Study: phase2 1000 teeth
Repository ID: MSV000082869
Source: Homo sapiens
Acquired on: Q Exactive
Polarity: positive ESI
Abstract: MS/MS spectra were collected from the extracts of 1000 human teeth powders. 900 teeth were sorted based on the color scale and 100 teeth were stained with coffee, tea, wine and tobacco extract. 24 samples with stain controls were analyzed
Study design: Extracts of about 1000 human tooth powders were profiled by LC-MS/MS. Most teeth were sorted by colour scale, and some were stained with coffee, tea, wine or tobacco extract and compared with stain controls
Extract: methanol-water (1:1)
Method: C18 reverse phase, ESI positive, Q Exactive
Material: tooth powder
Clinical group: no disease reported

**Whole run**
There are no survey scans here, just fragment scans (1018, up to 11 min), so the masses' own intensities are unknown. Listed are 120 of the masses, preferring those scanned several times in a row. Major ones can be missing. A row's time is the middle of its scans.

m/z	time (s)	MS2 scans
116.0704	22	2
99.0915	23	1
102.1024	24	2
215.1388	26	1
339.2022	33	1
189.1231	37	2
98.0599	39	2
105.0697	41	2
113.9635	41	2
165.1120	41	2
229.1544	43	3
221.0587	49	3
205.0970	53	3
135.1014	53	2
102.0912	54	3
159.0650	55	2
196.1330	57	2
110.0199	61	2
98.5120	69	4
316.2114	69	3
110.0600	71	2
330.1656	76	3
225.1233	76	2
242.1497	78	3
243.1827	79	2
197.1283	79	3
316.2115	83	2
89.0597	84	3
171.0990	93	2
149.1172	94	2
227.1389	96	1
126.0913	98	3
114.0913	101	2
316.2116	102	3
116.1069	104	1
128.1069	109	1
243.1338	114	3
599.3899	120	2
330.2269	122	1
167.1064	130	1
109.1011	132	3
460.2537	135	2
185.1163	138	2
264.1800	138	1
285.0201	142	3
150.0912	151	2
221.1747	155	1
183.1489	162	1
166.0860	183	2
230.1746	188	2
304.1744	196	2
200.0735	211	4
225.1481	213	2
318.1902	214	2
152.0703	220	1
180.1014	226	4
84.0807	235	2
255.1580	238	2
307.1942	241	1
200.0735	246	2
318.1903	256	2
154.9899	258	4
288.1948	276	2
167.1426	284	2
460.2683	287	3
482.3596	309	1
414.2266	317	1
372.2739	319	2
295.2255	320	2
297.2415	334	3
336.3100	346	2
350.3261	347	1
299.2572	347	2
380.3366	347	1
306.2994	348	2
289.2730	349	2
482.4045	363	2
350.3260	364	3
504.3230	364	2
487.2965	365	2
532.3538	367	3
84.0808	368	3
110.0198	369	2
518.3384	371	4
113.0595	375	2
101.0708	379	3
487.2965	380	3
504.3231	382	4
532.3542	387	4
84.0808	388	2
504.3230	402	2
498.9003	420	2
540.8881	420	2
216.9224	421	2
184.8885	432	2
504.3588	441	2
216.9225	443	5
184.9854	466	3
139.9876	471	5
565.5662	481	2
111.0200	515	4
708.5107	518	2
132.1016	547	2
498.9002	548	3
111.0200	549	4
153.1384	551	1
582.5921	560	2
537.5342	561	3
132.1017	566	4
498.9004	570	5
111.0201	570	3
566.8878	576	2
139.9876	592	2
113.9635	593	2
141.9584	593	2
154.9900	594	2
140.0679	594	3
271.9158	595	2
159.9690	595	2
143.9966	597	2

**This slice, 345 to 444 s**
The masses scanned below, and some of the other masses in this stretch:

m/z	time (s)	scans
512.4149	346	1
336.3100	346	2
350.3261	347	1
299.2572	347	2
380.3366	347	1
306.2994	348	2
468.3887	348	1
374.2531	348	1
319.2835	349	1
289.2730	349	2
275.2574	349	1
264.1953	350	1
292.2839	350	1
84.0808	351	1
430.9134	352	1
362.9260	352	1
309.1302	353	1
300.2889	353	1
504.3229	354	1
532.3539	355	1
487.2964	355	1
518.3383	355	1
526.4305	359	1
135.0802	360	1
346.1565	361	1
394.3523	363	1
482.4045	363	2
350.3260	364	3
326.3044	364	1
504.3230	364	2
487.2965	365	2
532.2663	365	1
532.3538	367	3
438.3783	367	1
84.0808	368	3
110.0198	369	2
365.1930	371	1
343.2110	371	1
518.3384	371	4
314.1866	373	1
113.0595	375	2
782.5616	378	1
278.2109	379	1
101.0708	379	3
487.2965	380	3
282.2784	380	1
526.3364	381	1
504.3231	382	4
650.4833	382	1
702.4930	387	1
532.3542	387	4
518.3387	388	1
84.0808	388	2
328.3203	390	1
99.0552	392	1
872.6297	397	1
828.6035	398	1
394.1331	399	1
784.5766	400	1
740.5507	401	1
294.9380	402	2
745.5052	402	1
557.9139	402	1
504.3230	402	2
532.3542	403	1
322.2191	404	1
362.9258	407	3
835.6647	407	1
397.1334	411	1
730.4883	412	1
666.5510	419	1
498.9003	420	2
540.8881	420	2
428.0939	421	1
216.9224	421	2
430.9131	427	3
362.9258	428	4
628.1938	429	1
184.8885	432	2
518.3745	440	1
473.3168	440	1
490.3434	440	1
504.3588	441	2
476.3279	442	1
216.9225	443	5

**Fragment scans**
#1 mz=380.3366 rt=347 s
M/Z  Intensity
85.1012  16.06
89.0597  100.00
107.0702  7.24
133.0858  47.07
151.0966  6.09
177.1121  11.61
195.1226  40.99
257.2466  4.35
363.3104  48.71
[M+NH4]+ of C20H42O5; probably 3,6,9,12-Tetraoxatetracosan-1-ol, CCCCCCCCCCCCOCCOCCOCCOCCO or a near isomer. Likely class: Organooxygen compounds.
Fragment ions: 85.1012 C6H13+ | 107.0702 C4H11O3+ | 151.0966 C6H15O4+ | 195.1226 C8H19O5+ | 363.3104 C20H43O5+ (loss of NH3)

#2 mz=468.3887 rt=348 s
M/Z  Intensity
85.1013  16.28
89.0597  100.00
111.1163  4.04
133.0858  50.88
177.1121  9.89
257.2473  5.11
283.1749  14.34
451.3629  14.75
C24H54NO7+; most likely C24H50O7 as [M+NH4]+. No structure assigned. Likely class: Organooxygen compounds.
Fragment ions: 85.1013 C6H13+ | 111.1163 C8H15+ | 257.2473 C16H33O2+ | 283.1749 C12H27O7+ | 451.3629 C24H51O7+ (loss of NH3)
Candidates for C24H50O7 [M+NH4]+, with the chance of each: 0.38 Hexaethylene glycol monododecyl ether, CCCCCCCCCCCCOCCOCCOCCOCCOCCOCCO | 0.05 CCCCCCCCCCC(C)OCCOCCOCCOCCOCCOCCO (in silico) | 0.57 something else

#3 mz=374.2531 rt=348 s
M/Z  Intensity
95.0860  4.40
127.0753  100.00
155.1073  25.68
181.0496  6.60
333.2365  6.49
C19H36NO6+; most likely C19H32O6 as [M+NH4]+. No structure assigned. A better scan would help confirm this.
Fragment ions: 95.0860 C7H11+ | 127.0753 C7H11O2+ | 155.1073 C9H15O2+ | 181.0496 C9H9O4+

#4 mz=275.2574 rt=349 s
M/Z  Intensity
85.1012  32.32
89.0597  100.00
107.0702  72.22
[M+H]+ of C16H34O3; probably 2-(2-dodecoxyethoxy)ethanol, CCCCCCCCCCCCOCCOCCO or a near isomer. Likely class: Organooxygen compounds.
Fragment ions: 85.1012 C6H13+ | 107.0702 C4H11O3+

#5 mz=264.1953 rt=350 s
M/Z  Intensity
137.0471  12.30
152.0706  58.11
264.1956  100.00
C16H26NO2+; most likely C16H25NO2 as [M+H]+. No structure assigned.
Fragment ions: 137.0471 C7H7NO2+• | 152.0706 C8H10NO2+ | 264.1956 precursor

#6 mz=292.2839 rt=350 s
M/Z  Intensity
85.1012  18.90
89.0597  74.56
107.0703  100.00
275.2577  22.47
Comes out with scan 4, and the two masses fit one molecule, C16H34O3, as [M+H]+ there and [M+NH4]+ here. [M+NH4]+ of C16H34O3; a weak lead is 2-(2-dodecoxyethoxy)ethanol, CCCCCCCCCCCCOCCOCCO or something close to it. Likely class: Organooxygen compounds.
Fragment ions: 85.1012 C6H13+ | 107.0703 C4H11O3+ | 275.2577 C16H35O3+ (loss of NH3)

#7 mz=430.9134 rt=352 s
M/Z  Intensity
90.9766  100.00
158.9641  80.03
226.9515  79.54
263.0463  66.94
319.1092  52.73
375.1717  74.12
Reads as salt cluster ion.

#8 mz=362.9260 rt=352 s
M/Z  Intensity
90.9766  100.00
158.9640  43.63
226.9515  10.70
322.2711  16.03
Reads as salt cluster ion.

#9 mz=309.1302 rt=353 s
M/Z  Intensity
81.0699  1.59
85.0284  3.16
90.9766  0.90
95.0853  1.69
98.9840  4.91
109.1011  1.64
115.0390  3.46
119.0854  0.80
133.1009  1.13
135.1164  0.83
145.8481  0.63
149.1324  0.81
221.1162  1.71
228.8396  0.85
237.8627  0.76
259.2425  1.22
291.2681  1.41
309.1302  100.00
C14H22NaO6+; most likely C14H22O6 as [M+Na]+. No structure assigned.
Fragment ions: 81.0699 C6H9+ | 85.0284 C4H5O2+ | 95.0853 C7H11+ | 109.1011 C8H13+ | 115.0390 C5H7O3+ | 119.0854 C9H11+ | 133.1009 C10H13+ | 135.1164 C10H15+ | 149.1324 C11H17+ | 221.1162 C13H17O3+ | 309.1302 precursor

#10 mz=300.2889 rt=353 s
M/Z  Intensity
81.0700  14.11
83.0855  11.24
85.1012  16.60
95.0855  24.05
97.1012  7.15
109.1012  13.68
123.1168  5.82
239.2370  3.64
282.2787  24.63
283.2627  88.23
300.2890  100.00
[M+H]+ of C18H37NO2; probably Palmitoylethanolamide, CCCCCCCCCCCCCCCC(=O)NCCO or a near isomer. Likely class: Organonitrogen compounds.
Fragment ions: 81.0700 C6H9+ | 83.0855 C6H11+ | 85.1012 C6H13+ | 95.0855 C7H11+ | 97.1012 C7H13+ | 109.1012 C8H13+ | 123.1168 C9H15+ | 239.2370 C16H31O+ (loss of C2H7NO) | 282.2787 C18H36NO+ (loss of H2O) | 283.2627 C18H35O2+ (loss of NH3) | 300.2890 precursor

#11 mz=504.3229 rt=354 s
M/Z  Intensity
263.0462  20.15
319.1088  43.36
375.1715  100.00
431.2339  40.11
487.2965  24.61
Tentatively CC(C)(C)c1cc2c(c(C(C)(C)C)c1)OP(=O)(O)Oc1c(cc(C(C)(C)C)cc1C(C)(C)C)C2 (C29H43O4P, [M+NH4]+).
Fragment ions: 263.0462 C13H12O4P+ | 319.1088 C17H20O4P+ | 375.1715 C21H28O4P+ | 431.2339 C25H36O4P+ (loss of C4H11N) | 487.2965 C29H44O4P+ (loss of NH3)
Candidates for C29H43O4P [M+NH4]+, with the chance of each: 0.63 CC(C)(C)c1cc2c(c(C(C)(C)C)c1)OP(=O)(O)Oc1c(cc(C(C)(C)C)cc1C(C)(C)C)C2 | 0.37 something else

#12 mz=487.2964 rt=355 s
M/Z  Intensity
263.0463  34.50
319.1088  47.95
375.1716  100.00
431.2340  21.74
Elutes with scan 11, and together they fit one molecule, C29H43O4P, as [M+NH4]+ there and [M+H]+ here. Tentatively CC(C)(C)c1cc2c(c(C(C)(C)C)c1)OP(=O)(O)Oc1c(cc(C(C)(C)C)cc1C(C)(C)C)C2 (C29H43O4P, [M+H]+). Likely class: Organic phosphoric acids and derivatives.
Fragment ions: 263.0463 C13H12O4P+ | 319.1088 C17H20O4P+ | 375.1716 C21H28O4P+ | 431.2340 C25H36O4P+ (loss of C4H8)
Candidates for C29H43O4P [M+H]+, with the chance of each: 0.54 CC(C)(C)c1cc2c(c(C(C)(C)C)c1)OP(=O)(O)Oc1c(cc(C(C)(C)C)cc1C(C)(C)C)C2 | 0.04 CC(C)(C)c1ccc2c(C(C)(C)C)c1Cc1c(C(C)(C)C)ccc(c1C(C)(C)C)OP(=O)(O)O2 | 0.04 COP1(=O)Oc2c(cc(C(C)(C)C)cc2C(C)(C)C)-c2cc(C(C)(C)C)cc(C(C)(C)C)c2O1 | 0.04 CC(C)(C)c1cc2c(c(C(C)(C)C)c1)Cc1c(cc(C(C)(C)C)cc1C(C)(C)C)OP(=O)(O)O2 | 0.34 something else

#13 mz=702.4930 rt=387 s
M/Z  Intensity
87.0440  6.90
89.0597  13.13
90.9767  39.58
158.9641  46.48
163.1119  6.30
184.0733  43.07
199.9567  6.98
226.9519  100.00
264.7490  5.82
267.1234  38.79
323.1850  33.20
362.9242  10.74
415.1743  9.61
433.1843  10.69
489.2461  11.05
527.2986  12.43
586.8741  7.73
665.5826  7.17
Low-mass fragments fit 163.1119 C11H15O+, 89.0597 C4H9O2+, 87.0440 C4H7O2+. No formula scored well. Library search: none.

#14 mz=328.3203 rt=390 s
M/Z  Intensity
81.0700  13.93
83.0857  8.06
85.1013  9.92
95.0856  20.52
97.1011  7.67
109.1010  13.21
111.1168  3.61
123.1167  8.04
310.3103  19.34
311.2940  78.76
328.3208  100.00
[M+H]+ of C20H41NO2; probably NAE 18:0, CCCCCCCCCCCCCCCCCC(=O)NCCO or a near isomer. Likely class: Organonitrogen compounds.
Fragment ions: 81.0700 C6H9+ | 83.0857 C6H11+ | 85.1013 C6H13+ | 95.0856 C7H11+ | 97.1011 C7H13+ | 109.1010 C8H13+ | 111.1168 C8H15+ | 123.1167 C9H15+ | 310.3103 C20H40NO+ (loss of H2O) | 311.2940 C20H39O2+ (loss of NH3) | 328.3208 precursor

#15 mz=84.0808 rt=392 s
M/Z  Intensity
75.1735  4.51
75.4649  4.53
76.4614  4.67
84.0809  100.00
Ion formula probably C5H10N+. A better scan would help confirm this.

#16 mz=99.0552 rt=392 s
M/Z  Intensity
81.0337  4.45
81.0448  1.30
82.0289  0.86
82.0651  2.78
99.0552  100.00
C4H7N2O+; most likely C4H6N2O as [M+H]+. No structure assigned.

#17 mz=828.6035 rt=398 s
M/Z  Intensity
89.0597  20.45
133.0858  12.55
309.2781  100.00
[M+NH4]+ of C42H82O14; a weak lead is CCCCCCCCC=CCCCCCCCC(=O)OCCOCCOCCOCCOCCOCCOCCOCCOCCOCCOCCOCCO or something close to it.
Fragment ions: 89.0597 C4H9O2+ | 133.0858 C6H13O3+ | 309.2781 C20H37O2+

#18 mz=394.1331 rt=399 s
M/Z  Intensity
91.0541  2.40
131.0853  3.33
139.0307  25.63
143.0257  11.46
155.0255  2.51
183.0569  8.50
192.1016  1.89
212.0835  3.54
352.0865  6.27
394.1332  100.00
Neutral losses: C3H6 to 352.0865. Candidate ion formulas, none certain: C21H26Cl2NO2+, score 0.61. The first would be C21H25Cl2NO2 as [M+H]+. If C21H26Cl2NO2+: assigned ions: 352.0865 C18H20Cl2NO2+, 212.0835 C11H15ClNO+, 192.1016 C11H14NO2+, 183.0569 C10H12ClO+, 155.0255 C8H8ClO+, 143.0257 C7H8ClO+, 139.0307 C8H8Cl+, 131.0853 C10H11+, 91.0541 C7H7+. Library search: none.

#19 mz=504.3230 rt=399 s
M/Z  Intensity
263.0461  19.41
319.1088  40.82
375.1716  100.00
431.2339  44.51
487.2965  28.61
Tentatively CC(C)(C)c1cc2c(c(C(C)(C)C)c1)OP(=O)(O)Oc1c(cc(C(C)(C)C)cc1C(C)(C)C)C2 (C29H43O4P, [M+NH4]+).
Fragment ions: 263.0461 C13H12O4P+ | 319.1088 C17H20O4P+ | 375.1716 C21H28O4P+ | 431.2339 C25H36O4P+ (loss of C4H11N) | 487.2965 C29H44O4P+ (loss of NH3)
Candidates for C29H43O4P [M+NH4]+, with the chance of each: 0.63 CC(C)(C)c1cc2c(c(C(C)(C)C)c1)OP(=O)(O)Oc1c(cc(C(C)(C)C)cc1C(C)(C)C)C2 | 0.37 something else

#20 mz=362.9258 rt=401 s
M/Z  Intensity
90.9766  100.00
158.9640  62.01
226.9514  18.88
Reads as salt cluster ion.

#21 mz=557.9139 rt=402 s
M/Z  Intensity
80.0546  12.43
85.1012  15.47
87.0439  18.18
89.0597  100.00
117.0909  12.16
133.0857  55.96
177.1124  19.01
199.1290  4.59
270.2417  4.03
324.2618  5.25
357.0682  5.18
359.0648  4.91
Low-mass fragments fit 133.0857 C6H13O3+, 117.0909 C6H13O2+, 89.0597 C4H9O2+, 87.0439 C4H7O2+, 85.1012 C6H13+. No formula scored well. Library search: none.

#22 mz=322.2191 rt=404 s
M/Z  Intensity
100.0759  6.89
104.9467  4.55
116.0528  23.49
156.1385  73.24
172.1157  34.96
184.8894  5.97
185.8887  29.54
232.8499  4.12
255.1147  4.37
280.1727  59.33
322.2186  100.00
Ion formula probably C19H32NOS+.
Fragment ions: 100.0759 C5H10NO+ | 116.0528 C5H10NS+ | 156.1385 C9H18NO+ | 172.1157 C9H18NS+ | 280.1727 C16H26NOS+ (loss of C3H6) | 322.2186 precursor

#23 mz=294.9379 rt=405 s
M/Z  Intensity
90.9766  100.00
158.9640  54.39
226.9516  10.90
Reads as salt cluster ion.

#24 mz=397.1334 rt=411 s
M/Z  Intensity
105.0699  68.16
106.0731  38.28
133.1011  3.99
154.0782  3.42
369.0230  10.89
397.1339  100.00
Low-mass fragments fit 133.1011 C10H13+, 105.0699 C8H9+. No formula scored well. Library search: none.

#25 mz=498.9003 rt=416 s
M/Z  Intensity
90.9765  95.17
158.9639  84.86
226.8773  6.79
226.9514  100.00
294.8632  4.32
Reads as salt cluster ion.

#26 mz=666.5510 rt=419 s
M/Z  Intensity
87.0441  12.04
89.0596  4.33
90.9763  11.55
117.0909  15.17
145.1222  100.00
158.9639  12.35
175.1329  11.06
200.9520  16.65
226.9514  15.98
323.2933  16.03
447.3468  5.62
Low-mass fragments fit 145.1222 C8H17O2+, 117.0909 C6H13O2+, 87.0441 C4H7O2+. Candidate ion formulas, none certain: C36H76NO9+, score 0.30. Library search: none.

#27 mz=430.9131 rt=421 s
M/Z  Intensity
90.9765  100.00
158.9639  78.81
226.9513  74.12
Reads as salt cluster ion.

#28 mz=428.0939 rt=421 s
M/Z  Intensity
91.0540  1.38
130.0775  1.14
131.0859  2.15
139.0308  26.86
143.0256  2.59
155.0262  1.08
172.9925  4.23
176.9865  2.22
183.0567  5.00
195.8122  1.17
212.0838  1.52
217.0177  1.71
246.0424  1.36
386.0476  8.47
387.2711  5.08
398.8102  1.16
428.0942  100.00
Neutral losses: C3H6 to 386.0476. Low-mass fragments fit 131.0859 C10H11+, 91.0540 C7H7+. No formula scored well. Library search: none.

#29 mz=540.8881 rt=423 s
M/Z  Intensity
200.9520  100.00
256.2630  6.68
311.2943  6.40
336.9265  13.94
Reads as inorganic or metal-containing ion.

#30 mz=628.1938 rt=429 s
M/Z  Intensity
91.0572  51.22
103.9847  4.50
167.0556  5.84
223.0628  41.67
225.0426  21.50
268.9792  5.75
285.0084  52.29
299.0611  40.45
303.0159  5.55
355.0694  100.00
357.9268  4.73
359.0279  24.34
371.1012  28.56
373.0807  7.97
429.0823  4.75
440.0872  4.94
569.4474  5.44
Reads as siloxane background ion.

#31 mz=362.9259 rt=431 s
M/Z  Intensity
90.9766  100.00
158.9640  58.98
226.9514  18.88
Reads as salt cluster ion.

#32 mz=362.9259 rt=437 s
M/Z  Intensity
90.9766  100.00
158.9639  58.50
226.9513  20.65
Reads as salt cluster ion.

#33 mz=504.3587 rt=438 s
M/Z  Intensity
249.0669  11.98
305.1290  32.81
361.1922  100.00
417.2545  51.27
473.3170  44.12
Neutral losses: CH5N to 473.3170. Candidate ion formulas, none certain: C30H51NO3P+, score 0.23. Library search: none.

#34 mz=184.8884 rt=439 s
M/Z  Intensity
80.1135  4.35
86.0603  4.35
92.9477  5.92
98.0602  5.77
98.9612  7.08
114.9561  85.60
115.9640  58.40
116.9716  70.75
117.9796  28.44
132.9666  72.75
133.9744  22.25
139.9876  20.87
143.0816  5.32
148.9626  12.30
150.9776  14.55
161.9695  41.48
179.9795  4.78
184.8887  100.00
Reads as inorganic or metal-containing ion.

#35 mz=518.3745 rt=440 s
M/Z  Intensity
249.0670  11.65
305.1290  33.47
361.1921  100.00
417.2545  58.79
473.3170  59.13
Neutral losses: C2H7N to 473.3170. Candidate ion formulas, none certain: C31H53NO3P+, score 0.23. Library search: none.

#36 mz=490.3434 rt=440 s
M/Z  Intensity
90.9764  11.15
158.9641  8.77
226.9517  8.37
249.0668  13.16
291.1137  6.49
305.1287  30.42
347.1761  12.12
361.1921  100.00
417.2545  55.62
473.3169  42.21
Ion formula probably C29H49NO3P+. Likely class: Benzene and substituted derivatives.
Fragment ions: 249.0668 C13H14O3P+ | 291.1137 C16H20O3P+ | 305.1287 C17H22O3P+ | 347.1761 C20H28O3P+ | 361.1921 C21H30O3P+ | 417.2545 C25H38O3P+ (loss of C4H11N) | 473.3169 C29H46O3P+ (loss of NH3)

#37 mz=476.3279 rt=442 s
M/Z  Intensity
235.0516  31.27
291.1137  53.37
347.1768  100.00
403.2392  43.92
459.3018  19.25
Tentatively bis(2,4-ditert-butylphenyl) hydrogen phosphite, CC(C)(C)c1ccc(OP(O)Oc2ccc(C(C)(C)C)cc2C(C)(C)C)c(C(C)(C)C)c1 (C28H43O3P, [M+NH4]+).
Fragment ions: 235.0516 C12H12O3P+ | 291.1137 C16H20O3P+ | 347.1768 C20H28O3P+ | 403.2392 C24H36O3P+ (loss of C4H11N) | 459.3018 C28H44O3P+ (loss of NH3)
Candidates for C28H43O3P [M+NH4]+, with the chance of each: 0.57 bis(2,4-ditert-butylphenyl) hydrogen phosphite, CC(C)(C)c1ccc(OP(O)Oc2ccc(C(C)(C)C)cc2C(C)(C)C)c(C(C)(C)C)c1 | 0.43 something else

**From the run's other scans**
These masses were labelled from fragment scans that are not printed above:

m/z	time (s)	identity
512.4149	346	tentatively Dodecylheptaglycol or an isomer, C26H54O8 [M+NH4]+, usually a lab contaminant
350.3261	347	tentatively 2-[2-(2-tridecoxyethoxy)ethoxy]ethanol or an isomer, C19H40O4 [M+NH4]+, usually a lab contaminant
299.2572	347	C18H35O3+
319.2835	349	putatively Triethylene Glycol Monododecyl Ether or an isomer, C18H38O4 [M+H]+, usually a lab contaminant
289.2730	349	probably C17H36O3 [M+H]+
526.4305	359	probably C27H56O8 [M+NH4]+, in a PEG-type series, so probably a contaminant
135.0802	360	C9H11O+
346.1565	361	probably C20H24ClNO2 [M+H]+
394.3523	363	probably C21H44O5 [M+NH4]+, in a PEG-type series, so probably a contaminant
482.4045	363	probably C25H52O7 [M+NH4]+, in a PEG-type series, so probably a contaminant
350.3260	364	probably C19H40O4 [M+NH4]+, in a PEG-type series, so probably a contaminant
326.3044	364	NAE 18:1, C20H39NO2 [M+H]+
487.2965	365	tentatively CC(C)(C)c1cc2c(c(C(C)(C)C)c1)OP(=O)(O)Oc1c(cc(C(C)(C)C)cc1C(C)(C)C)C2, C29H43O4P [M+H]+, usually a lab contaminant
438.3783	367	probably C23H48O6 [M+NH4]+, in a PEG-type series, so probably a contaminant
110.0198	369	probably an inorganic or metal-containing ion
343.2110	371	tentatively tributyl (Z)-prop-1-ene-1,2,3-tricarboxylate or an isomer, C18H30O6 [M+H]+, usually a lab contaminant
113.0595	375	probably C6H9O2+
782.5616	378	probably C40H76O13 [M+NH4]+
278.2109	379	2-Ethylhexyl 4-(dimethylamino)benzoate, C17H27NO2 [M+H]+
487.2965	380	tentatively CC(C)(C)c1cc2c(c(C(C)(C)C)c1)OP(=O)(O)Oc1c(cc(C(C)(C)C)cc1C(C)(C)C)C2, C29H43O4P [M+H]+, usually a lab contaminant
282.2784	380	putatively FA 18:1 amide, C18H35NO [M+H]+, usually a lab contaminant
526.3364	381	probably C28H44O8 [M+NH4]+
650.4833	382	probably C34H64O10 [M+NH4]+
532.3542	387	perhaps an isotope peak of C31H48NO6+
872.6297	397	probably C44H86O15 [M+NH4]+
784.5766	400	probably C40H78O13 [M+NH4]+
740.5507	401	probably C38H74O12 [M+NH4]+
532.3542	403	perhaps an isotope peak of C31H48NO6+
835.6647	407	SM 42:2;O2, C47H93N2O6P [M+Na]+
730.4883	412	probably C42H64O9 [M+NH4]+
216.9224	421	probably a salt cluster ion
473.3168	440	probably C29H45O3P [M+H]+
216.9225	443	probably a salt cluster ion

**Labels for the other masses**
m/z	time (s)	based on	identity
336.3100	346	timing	probably [M+NH4]+ of the molecule that gives 319.2835 (putatively Triethylene Glycol Monododecyl Ether or an isomer), usually a lab contaminant
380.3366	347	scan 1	likely 3,6,9,12-Tetraoxatetracosan-1-ol or an isomer, C20H42O5 [M+NH4]+, usually a lab contaminant
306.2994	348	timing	probably [M+NH4]+ of the molecule that gives 289.2730 (C17H36O3)
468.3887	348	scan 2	probably C24H50O7 [M+NH4]+
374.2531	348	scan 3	probably C19H32O6 [M+NH4]+
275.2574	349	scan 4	likely 2-(2-dodecoxyethoxy)ethanol or an isomer, C16H34O3 [M+H]+, usually a lab contaminant
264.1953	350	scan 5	probably C16H25NO2 [M+H]+
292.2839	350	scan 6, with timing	probably [M+NH4]+ of the molecule that gives 275.2574 (likely 2-(2-dodecoxyethoxy)ethanol or an isomer), usually a lab contaminant
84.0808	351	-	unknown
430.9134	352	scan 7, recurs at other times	probably a salt cluster ion (perhaps background, or a peak's tail)
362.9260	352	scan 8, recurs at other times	probably a salt cluster ion (perhaps background, or a peak's tail)
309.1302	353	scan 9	probably C14H22O6 [M+Na]+
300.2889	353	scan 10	likely Palmitoylethanolamide or an isomer, C18H37NO2 [M+H]+
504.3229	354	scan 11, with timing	probably [M+NH4]+ of the molecule that gives 487.2964 (C29H43O4P), usually a lab contaminant
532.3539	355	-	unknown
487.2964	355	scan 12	tentatively CC(C)(C)c1cc2c(c(C(C)(C)C)c1)OP(=O)(O)Oc1c(cc(C(C)(C)C)cc1C(C)(C)C)C2, C29H43O4P [M+H]+, usually a lab contaminant
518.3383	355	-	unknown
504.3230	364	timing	probably [M+NH4]+ of the molecule that gives 487.2965 (C29H43O4P), usually a lab contaminant
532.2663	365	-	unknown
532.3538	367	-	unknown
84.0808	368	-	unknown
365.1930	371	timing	probably [M+Na]+ of the molecule that gives 343.2110 (tentatively tributyl (Z)-prop-1-ene-1,2,3-tricarboxylate or an isomer), usually a lab contaminant
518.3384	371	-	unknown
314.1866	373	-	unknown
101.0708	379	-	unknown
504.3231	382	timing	probably [M+NH4]+ of the molecule that gives 487.2965 (C29H43O4P), usually a lab contaminant
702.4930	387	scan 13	unknown
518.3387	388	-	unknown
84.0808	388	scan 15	tentatively C5H10N+
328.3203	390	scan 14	likely NAE 18:0 or an isomer, C20H41NO2 [M+H]+
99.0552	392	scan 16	probably C4H6N2O [M+H]+
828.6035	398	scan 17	tentatively CCCCCCCCC=CCCCCCCCC(=O)OCCOCCOCCOCCOCCOCCOCCOCCOCCOCCOCCOCCO or an isomer, C42H82O14 [M+NH4]+, usually a lab contaminant
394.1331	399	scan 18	unknown
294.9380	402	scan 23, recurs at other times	probably a salt cluster ion (perhaps background, or a peak's tail)
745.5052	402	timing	probably [M+Na]+ of the molecule that gives 740.5507 (C38H74O12)
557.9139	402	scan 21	unknown
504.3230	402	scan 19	tentatively CC(C)(C)c1cc2c(c(C(C)(C)C)c1)OP(=O)(O)Oc1c(cc(C(C)(C)C)cc1C(C)(C)C)C2, C29H43O4P [M+NH4]+, usually a lab contaminant
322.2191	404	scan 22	tentatively C19H32NOS+
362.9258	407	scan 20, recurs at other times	probably a salt cluster ion (perhaps background, or a peak's tail)
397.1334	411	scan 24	unknown
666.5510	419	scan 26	unknown
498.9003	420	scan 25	probably a salt cluster ion
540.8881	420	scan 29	probably an inorganic or metal-containing ion
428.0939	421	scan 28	unknown
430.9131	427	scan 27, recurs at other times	probably a salt cluster ion (perhaps background, or a peak's tail)
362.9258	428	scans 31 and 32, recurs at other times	probably a salt cluster ion (perhaps background, or a peak's tail)
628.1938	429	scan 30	probably a siloxane background ion
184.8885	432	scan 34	probably an inorganic or metal-containing ion
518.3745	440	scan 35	unknown
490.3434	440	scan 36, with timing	probably [M+NH4]+ of the molecule that gives 473.3168 (C29H45O3P)
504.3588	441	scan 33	unknown
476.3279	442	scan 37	tentatively bis(2,4-ditert-butylphenyl) hydrogen phosphite, C28H43O3P [M+NH4]+, usually a lab contaminant

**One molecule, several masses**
- At 349 s, 2 masses probably come from one molecule, putatively Triethylene Glycol Monododecyl Ether or an isomer (C18H38O4), usually a lab contaminant: 319.2835 [M+H]+ and 336.3100 [M+NH4]+.
- At 349 s, 2 masses probably come from one molecule, C17H36O3: 289.2730 [M+H]+ and 306.2994 [M+NH4]+.
- At 349 s, 2 masses probably come from one molecule, likely 2-(2-dodecoxyethoxy)ethanol or an isomer (C16H34O3), usually a lab contaminant: 275.2574 [M+H]+ and 292.2839 [M+NH4]+.
- At 355 s, 2 masses probably come from one molecule, tentatively CC(C)(C)c1cc2c(c(C(C)(C)C)c1)OP(=O)(O)Oc1c(cc(C(C)(C)C)cc1C(C)(C)C)C2 (C29H43O4P), usually a lab contaminant: 487.2964 [M+H]+ and 504.3229 [M+NH4]+.
- At 365 s, 2 masses probably come from one molecule, tentatively CC(C)(C)c1cc2c(c(C(C)(C)C)c1)OP(=O)(O)Oc1c(cc(C(C)(C)C)cc1C(C)(C)C)C2 (C29H43O4P), usually a lab contaminant: 487.2965 [M+H]+ and 504.3230 [M+NH4]+.
- At 371 s, 2 masses probably come from one molecule, tentatively tributyl (Z)-prop-1-ene-1,2,3-tricarboxylate or an isomer (C18H30O6), usually a lab contaminant: 343.2110 [M+H]+ and 365.1930 [M+Na]+.
- At 380 s, 2 masses probably come from one molecule, tentatively CC(C)(C)c1cc2c(c(C(C)(C)C)c1)OP(=O)(O)Oc1c(cc(C(C)(C)C)cc1C(C)(C)C)C2 (C29H43O4P), usually a lab contaminant: 487.2965 [M+H]+ and 504.3231 [M+NH4]+.
- At 401 s, 2 masses probably come from one molecule, C38H74O12: 740.5507 [M+NH4]+ and 745.5052 [M+Na]+.
- At 440 s, 2 masses probably come from one molecule, C29H45O3P: 473.3168 [M+H]+ and 490.3434 [M+NH4]+.